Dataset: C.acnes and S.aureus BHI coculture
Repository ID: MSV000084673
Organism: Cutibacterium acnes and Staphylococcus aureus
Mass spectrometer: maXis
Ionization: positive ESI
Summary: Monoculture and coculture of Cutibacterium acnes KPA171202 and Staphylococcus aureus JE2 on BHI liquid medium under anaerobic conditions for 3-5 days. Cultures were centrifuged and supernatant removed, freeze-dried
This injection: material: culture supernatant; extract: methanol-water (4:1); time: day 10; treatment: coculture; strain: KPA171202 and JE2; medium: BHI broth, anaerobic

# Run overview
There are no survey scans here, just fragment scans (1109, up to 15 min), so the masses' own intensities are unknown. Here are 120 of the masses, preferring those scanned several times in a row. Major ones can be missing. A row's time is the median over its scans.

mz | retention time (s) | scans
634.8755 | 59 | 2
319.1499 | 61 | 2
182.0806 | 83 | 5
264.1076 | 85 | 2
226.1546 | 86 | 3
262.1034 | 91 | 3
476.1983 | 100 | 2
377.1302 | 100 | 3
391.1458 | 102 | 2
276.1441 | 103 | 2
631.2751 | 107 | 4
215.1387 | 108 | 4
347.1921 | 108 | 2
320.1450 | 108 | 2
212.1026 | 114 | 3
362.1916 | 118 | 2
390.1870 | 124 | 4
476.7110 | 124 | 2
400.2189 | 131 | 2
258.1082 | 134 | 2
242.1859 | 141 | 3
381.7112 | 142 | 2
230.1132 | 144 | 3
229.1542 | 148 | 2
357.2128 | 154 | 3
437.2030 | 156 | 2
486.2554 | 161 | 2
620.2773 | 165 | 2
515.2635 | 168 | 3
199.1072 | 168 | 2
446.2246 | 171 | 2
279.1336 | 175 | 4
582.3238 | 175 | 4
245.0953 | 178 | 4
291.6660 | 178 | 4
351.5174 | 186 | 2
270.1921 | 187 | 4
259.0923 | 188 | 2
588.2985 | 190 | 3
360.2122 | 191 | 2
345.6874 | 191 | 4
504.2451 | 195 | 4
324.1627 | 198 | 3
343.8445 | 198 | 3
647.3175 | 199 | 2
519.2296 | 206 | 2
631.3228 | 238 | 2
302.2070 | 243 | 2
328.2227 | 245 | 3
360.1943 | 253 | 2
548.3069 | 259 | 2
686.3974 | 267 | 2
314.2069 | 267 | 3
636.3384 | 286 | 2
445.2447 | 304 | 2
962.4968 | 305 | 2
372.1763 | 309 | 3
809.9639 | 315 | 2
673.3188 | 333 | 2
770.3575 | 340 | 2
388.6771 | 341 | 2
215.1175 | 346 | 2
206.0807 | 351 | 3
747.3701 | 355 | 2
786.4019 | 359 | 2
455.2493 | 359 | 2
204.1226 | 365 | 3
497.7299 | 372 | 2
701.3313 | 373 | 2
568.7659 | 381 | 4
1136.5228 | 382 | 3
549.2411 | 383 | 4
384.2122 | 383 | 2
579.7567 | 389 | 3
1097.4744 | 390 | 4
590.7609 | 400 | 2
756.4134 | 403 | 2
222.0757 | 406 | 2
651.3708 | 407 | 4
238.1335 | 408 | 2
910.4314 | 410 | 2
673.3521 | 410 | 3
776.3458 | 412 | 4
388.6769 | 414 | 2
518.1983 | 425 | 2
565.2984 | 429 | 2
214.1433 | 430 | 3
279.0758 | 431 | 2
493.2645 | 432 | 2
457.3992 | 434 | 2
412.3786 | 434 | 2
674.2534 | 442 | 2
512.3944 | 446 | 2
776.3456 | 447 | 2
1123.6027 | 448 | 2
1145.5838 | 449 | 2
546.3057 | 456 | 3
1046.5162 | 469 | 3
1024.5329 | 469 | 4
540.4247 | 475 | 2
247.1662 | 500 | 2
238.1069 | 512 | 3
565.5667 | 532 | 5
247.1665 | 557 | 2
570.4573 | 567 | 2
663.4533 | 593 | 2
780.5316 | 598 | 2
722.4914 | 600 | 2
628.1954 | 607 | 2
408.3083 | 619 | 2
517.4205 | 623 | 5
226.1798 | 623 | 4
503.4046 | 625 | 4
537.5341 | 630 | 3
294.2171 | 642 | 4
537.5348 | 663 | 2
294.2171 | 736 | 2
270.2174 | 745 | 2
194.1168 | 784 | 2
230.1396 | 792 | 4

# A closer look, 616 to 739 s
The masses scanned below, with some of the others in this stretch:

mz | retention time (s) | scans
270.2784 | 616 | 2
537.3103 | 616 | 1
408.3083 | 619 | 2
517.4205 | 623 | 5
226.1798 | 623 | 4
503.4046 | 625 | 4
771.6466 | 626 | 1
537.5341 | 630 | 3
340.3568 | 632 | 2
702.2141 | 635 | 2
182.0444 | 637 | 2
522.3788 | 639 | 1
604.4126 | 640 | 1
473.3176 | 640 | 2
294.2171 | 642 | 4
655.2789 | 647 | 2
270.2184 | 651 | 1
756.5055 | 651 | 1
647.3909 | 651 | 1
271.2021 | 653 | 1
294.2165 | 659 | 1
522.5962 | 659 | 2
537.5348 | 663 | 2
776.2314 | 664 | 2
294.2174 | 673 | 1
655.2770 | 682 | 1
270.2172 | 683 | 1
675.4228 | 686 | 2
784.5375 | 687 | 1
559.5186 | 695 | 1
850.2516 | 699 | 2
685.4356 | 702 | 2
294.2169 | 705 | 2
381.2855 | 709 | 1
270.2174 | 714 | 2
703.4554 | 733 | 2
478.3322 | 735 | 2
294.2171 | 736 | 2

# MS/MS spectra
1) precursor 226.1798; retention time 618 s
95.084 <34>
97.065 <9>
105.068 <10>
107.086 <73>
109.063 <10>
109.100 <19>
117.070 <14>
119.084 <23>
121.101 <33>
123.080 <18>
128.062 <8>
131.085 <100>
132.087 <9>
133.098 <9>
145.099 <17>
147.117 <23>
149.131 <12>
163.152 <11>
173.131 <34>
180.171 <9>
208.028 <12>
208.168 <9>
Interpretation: Composition C13H24NO2+; not identified further. Confidence 0.99.

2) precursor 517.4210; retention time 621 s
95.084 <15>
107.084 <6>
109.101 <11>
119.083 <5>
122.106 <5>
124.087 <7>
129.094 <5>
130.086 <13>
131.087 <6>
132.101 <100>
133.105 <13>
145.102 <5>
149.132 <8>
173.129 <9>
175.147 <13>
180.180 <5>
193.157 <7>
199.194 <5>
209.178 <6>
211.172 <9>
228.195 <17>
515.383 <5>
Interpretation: Low-mass fragments fit 149.132 C11H17+, 130.086 C6H12NO2+, 109.101 C8H13+, 107.084 C8H11+. Candidate ion formulas, none certain: C28H57N2O6+, score 0.13. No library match.

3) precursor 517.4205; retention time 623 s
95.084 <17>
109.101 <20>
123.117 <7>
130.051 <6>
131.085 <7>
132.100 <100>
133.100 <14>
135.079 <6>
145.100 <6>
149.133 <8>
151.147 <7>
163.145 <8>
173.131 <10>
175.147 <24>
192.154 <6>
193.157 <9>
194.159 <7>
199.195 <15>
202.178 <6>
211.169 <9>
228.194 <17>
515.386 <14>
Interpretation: Low-mass fragments fit 173.131 C13H17+, 151.147 C11H19+, 145.100 C11H13+, 131.085 C10H11+, 109.101 C8H13+. No confident formula. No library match.

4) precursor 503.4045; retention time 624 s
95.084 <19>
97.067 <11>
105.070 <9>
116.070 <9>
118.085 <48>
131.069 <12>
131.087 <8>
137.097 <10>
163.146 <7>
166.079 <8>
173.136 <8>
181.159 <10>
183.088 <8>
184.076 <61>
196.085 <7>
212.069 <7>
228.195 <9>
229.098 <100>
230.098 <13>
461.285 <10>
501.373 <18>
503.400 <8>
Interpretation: Low-mass fragments fit 118.085 C5H12NO2+, 116.070 C5H10NO2+. No confident formula. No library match.

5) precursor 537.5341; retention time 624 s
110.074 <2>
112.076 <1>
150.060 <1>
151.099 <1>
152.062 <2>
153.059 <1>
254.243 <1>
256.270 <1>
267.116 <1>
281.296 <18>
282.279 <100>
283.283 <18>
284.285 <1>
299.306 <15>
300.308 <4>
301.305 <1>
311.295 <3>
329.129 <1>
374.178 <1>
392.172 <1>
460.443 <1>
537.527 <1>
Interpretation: [M+H]+ of C34H68N2O2; a weak lead is N-[2-(hexadecanoylamino)ethyl]hexadecanamide, CCCCCCCCCCCCCCCC(=O)NCCNC(=O)CCCCCCCCCCCCCCC or something close to it. Confidence 0.68. Class: Fatty Acyls. This scan alone may not settle the call.

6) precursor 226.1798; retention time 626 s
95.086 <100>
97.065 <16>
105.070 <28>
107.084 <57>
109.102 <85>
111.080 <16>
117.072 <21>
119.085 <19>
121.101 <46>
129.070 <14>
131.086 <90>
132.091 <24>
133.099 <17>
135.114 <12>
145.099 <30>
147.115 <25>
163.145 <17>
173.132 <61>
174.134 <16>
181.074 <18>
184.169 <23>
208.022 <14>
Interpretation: Losses from the precursor: C2H2O to 184.169. Composition C13H24NO2+; not identified further. This scan alone may not settle the call. Confidence 0.96.

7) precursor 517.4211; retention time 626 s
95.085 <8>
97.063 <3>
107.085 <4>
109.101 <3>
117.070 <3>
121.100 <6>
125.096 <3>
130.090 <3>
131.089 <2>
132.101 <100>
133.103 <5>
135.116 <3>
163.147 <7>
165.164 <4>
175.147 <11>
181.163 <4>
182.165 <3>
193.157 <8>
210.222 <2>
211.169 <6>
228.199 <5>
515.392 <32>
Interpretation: Low-mass fragments fit 163.147 C12H19+, 132.101 C6H14NO2+, 121.100 C9H13+, 95.085 C7H11+. No confident formula. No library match.

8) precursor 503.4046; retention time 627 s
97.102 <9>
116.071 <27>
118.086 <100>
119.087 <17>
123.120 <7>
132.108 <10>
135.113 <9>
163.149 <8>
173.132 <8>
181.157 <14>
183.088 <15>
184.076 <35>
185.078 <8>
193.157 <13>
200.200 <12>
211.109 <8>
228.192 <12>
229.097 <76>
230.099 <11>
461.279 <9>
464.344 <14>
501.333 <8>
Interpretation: Low-mass fragments fit 173.132 C13H17+, 135.113 C5H15N2O2+, 118.086 C5H12NO2+, 116.071 C5H10NO2+. No confident formula. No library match.

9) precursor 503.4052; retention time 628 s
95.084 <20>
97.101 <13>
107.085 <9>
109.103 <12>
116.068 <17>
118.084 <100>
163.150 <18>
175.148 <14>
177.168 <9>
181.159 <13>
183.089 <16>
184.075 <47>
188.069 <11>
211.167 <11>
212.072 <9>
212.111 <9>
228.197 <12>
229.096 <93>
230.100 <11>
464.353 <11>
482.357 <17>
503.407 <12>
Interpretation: Low-mass fragments fit 107.085 C8H11+, 97.101 C7H13+. No confident formula. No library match.

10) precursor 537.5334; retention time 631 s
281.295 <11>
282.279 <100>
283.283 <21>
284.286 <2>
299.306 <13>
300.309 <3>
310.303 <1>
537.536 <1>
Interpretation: Composition C34H69N2O2+; not identified further.

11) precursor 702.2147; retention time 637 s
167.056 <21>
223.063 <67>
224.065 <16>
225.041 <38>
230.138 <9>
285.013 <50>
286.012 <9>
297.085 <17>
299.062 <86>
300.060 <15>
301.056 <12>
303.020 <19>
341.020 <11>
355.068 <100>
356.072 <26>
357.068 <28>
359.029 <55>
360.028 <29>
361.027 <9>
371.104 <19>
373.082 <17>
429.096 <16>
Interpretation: Reads as siloxane background ion. Confidence 0.95.

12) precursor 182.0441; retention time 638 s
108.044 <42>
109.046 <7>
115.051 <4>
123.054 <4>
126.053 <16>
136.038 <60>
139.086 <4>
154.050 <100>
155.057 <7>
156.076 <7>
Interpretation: Losses from the precursor: CO to 154.050, CH2O2 to 136.038, C2H2O3 to 108.044. Ion formula probably C8H8NO4+. This spectrum alone may not be enough to confirm it. Confidence 0.81.

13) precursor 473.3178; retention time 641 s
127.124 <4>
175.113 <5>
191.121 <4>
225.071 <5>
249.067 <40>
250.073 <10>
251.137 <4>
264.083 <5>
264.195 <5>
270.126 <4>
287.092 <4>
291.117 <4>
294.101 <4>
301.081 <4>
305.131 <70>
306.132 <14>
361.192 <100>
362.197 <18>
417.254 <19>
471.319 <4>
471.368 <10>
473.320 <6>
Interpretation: Losses from the precursor: C4H8 to 417.254. Ion C29H46O3P+, likely [M+H]+ of C29H45O3P; structure open. Confidence 0.86. Class: Benzene and substituted derivatives. This scan alone may not settle the call.
Structure candidates for C29H45O3P [M+H]+, most likely first: bis(2,4-ditert-butylphenyl) methyl phosphite, COP(Oc1ccc(C(C)(C)C)cc1C(C)(C)C)Oc1ccc(C(C)(C)C)cc1C(C)(C)C 0.24 | CC(C)(C)c1ccc(OP(C)(=O)Oc2ccc(C(C)(C)C)cc2C(C)(C)C)c(C(C)(C)C)c1 0.07 | Cc1cc(C(C)(C)C)c(OP(O)Oc2ccc(C(C)(C)C)cc2C(C)(C)C)c(C(C)(C)C)c1 0.03 | none of these 0.66

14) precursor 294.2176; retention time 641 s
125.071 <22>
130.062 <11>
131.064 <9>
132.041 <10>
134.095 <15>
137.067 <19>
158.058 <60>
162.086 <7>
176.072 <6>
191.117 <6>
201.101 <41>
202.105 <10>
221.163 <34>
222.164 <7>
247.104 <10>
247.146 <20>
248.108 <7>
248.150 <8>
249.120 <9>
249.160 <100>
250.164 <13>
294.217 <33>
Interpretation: Losses from the precursor: C2H7N to 249.160. Ion formula probably C16H28N3O2+. This scan alone may not settle the call.

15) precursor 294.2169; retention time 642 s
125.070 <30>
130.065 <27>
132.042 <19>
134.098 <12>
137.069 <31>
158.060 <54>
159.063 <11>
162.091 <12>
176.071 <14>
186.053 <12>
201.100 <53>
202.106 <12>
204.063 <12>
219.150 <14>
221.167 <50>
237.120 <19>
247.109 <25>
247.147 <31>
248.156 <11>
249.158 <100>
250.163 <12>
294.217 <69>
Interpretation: Losses from the precursor: C2H7N to 249.158. Ion formula probably C16H28N3O2+. This scan alone may not settle the call.

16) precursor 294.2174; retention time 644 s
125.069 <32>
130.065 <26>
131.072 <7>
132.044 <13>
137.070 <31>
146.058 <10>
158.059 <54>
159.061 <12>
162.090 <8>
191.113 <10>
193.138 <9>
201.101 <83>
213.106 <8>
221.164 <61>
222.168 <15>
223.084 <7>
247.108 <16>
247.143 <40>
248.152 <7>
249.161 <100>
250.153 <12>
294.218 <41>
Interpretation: Ion formula probably C16H28N3O2+. This scan alone may not settle the call.

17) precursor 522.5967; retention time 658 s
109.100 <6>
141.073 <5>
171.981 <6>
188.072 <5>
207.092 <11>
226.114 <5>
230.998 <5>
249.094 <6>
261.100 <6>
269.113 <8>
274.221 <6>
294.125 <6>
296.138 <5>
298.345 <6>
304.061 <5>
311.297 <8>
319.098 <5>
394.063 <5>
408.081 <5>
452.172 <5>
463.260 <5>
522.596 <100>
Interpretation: Ion formula probably C36H76N+.

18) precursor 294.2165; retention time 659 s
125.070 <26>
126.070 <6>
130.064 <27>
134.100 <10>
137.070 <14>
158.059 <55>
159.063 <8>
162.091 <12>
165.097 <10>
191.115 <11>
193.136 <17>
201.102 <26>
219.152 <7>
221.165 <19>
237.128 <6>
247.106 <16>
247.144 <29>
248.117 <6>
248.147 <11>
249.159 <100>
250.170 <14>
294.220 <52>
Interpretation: Losses from the precursor: C2H7N to 249.159. Low-mass fragments fit 130.064 C9H8N+. Often a marker: 130.064 (indole methylene); isomers are possible. No confident formula. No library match.

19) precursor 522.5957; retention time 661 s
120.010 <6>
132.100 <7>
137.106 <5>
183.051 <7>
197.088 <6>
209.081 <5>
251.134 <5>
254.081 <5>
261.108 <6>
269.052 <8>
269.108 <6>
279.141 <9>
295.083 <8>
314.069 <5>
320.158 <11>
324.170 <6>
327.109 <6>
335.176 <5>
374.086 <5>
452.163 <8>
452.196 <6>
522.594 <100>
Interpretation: Ion formula probably C36H76N+.

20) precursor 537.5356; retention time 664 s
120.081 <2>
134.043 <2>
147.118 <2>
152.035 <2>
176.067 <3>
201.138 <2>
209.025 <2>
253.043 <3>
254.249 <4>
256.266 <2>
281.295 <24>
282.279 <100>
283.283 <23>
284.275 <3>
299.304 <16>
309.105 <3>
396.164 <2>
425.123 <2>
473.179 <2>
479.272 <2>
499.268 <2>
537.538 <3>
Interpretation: [M+H]+ of C34H68N2O2; a weak lead is N-[2-(hexadecanoylamino)ethyl]hexadecanamide, CCCCCCCCCCCCCCCC(=O)NCCNC(=O)CCCCCCCCCCCCCCC or something close to it. Confidence 0.65. Class: Fatty Acyls. This scan alone may not settle the call.

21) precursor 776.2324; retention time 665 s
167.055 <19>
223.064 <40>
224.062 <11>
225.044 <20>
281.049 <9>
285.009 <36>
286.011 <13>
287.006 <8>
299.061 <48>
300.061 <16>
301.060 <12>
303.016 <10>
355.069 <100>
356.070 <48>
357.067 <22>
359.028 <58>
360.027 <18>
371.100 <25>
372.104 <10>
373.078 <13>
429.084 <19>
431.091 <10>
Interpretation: Reads as siloxane background ion. Confidence 0.95.

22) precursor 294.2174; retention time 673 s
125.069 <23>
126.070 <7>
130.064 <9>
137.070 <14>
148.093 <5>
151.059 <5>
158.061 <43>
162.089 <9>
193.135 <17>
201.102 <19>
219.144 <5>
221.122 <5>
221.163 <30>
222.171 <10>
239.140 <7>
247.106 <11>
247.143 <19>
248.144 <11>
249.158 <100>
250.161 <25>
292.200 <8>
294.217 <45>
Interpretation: Losses from the precursor: C2H7N to 249.158. Low-mass fragments fit 137.070 C7H9N2O+, 130.064 C9H8N+. No confident formula. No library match.

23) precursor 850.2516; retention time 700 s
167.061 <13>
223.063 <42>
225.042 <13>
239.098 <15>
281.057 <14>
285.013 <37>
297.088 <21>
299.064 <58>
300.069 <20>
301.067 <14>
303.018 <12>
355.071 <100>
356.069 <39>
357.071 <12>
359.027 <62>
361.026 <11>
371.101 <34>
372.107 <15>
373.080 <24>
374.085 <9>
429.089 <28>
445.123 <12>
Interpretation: Reads as siloxane background ion. Confidence 0.95.

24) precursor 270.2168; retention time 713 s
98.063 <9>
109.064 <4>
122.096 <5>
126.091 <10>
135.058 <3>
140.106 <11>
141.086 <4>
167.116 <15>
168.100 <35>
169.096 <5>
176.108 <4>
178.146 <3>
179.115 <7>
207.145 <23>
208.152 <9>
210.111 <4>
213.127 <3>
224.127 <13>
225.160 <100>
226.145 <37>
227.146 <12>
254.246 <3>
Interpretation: Ion formula probably C14H28N3O2+. This scan alone may not settle the call. Much of the strong signal is not assigned to this ion.

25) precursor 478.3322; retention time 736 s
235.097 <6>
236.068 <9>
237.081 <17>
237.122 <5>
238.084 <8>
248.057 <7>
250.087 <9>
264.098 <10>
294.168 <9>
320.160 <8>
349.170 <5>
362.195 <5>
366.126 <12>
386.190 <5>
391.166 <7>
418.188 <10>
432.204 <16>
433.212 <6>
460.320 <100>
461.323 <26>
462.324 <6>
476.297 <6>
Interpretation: Losses from the precursor: H2O to 460.320. Ion formula probably C31H44NO3+. This scan alone may not settle the call. Confidence 0.77.

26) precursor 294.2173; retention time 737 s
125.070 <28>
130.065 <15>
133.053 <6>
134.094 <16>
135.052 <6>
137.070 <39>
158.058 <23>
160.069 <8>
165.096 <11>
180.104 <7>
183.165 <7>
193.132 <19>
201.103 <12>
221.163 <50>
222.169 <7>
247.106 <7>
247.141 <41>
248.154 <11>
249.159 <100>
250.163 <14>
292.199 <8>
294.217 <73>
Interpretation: Losses from the precursor: C2H7N to 249.159. Low-mass fragments fit 137.070 C7H9N2O+. No confident formula. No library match.

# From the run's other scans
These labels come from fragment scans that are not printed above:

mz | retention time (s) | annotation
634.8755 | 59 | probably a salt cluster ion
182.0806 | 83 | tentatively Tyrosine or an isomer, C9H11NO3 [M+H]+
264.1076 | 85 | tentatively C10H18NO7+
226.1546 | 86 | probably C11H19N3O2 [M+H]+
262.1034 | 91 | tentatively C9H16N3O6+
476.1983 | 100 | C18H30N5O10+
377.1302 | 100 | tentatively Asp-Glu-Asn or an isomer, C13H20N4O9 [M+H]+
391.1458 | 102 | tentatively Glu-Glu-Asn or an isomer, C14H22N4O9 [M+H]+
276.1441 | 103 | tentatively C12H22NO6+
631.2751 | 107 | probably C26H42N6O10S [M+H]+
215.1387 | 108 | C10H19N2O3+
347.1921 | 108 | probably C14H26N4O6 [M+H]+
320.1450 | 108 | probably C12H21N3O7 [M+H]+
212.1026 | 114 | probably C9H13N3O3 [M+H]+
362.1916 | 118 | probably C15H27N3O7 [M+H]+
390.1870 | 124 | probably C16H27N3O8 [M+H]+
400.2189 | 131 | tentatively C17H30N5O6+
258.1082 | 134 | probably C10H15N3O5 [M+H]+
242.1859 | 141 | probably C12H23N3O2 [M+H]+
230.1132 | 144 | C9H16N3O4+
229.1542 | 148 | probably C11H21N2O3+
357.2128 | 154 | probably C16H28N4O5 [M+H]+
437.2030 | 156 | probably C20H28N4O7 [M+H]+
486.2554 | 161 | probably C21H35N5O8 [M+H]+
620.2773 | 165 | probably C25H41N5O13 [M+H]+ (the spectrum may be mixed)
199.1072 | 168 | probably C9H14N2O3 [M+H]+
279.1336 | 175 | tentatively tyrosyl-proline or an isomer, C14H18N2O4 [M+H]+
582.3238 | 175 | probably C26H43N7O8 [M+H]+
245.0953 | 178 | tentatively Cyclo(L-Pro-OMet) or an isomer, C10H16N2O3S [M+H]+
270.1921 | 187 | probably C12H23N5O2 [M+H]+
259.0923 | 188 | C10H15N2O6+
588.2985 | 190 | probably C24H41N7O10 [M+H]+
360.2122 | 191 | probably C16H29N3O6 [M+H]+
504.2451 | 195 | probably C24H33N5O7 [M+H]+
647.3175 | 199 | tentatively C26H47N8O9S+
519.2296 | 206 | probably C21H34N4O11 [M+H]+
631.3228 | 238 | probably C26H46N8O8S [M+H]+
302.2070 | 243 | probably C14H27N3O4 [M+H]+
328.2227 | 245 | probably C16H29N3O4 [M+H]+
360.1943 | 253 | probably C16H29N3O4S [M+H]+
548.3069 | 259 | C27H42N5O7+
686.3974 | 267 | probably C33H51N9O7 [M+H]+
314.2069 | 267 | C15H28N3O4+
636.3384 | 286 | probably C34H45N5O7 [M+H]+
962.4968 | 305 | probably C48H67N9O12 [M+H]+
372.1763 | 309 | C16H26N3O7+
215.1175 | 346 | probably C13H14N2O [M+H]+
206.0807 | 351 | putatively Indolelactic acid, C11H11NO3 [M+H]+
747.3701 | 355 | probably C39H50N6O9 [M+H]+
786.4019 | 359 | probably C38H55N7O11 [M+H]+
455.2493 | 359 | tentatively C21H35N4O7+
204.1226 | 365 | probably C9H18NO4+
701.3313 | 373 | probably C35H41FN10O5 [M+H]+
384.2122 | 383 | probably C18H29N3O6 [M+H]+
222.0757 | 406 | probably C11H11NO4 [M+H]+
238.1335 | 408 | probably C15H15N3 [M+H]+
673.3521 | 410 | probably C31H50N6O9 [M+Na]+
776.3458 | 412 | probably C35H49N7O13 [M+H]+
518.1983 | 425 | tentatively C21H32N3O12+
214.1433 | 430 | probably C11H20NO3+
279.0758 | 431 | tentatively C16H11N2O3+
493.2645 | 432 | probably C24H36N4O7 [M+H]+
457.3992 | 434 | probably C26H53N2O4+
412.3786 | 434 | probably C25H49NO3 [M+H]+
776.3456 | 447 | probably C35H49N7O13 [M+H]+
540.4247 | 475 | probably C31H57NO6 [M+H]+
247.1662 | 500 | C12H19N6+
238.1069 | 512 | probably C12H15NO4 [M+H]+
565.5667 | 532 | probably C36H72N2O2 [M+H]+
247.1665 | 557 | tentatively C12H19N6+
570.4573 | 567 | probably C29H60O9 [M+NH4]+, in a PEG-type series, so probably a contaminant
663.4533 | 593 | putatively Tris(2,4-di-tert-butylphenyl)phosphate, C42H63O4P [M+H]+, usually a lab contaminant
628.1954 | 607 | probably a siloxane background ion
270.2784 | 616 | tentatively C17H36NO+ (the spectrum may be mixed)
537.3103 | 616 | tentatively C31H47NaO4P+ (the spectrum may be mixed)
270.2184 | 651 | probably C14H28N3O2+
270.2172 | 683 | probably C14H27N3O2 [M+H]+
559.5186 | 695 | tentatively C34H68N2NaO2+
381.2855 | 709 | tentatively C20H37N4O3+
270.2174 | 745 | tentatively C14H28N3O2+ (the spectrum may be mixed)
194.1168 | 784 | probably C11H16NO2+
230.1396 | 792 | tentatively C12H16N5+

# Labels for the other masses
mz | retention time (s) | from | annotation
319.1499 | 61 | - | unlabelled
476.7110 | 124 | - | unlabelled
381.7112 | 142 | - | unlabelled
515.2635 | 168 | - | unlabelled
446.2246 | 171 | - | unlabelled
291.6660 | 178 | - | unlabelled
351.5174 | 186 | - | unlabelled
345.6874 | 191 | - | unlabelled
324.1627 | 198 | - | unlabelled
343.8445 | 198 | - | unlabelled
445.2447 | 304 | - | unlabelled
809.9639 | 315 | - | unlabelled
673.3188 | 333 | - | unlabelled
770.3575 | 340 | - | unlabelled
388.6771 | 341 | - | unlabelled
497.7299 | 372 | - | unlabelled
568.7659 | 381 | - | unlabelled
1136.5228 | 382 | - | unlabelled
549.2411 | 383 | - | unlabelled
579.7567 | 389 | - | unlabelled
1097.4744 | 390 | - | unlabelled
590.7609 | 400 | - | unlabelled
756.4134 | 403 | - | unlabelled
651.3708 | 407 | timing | probably [M+H]+ of the molecule that gives 673.3521 (C31H50N6O9)
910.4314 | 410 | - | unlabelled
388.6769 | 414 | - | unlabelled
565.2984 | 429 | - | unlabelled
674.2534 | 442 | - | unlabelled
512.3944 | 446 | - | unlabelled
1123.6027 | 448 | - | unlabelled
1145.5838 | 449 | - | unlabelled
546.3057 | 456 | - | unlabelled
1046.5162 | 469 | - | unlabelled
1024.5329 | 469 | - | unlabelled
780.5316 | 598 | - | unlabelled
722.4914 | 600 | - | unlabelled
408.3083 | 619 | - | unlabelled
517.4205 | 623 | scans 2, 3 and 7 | unlabelled
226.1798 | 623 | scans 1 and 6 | C13H24NO2+
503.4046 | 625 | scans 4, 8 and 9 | unlabelled
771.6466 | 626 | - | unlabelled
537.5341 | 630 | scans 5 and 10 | tentatively N-[2-(hexadecanoylamino)ethyl]hexadecanamide or an isomer, C34H68N2O2 [M+H]+, usually a lab contaminant
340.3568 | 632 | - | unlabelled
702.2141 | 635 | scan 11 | probably a siloxane background ion
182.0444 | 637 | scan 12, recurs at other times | tentatively C8H8NO4+ (perhaps background, or a peak's tail)
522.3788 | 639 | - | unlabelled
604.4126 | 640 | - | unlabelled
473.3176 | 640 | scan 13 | probably C29H45O3P [M+H]+
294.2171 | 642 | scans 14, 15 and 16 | tentatively C16H28N3O2+
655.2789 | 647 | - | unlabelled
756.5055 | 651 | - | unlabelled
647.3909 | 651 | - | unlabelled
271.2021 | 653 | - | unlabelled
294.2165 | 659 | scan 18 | unlabelled
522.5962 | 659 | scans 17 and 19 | tentatively C36H76N+
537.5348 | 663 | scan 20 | tentatively N-[2-(hexadecanoylamino)ethyl]hexadecanamide or an isomer, C34H68N2O2 [M+H]+, usually a lab contaminant
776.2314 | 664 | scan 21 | probably a siloxane background ion
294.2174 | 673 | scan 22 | unlabelled
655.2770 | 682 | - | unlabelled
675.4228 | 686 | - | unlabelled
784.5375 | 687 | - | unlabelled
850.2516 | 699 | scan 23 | probably a siloxane background ion
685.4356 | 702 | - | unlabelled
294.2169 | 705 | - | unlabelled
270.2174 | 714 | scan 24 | tentatively C14H28N3O2+ (the spectrum may be mixed)
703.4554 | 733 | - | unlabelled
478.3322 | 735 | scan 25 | tentatively C31H44NO3+
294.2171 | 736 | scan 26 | unlabelled

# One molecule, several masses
- At 410 s, 2 masses probably come from one molecule, C31H50N6O9: 673.3521 [M+Na]+ and 651.3708 [M+H]+.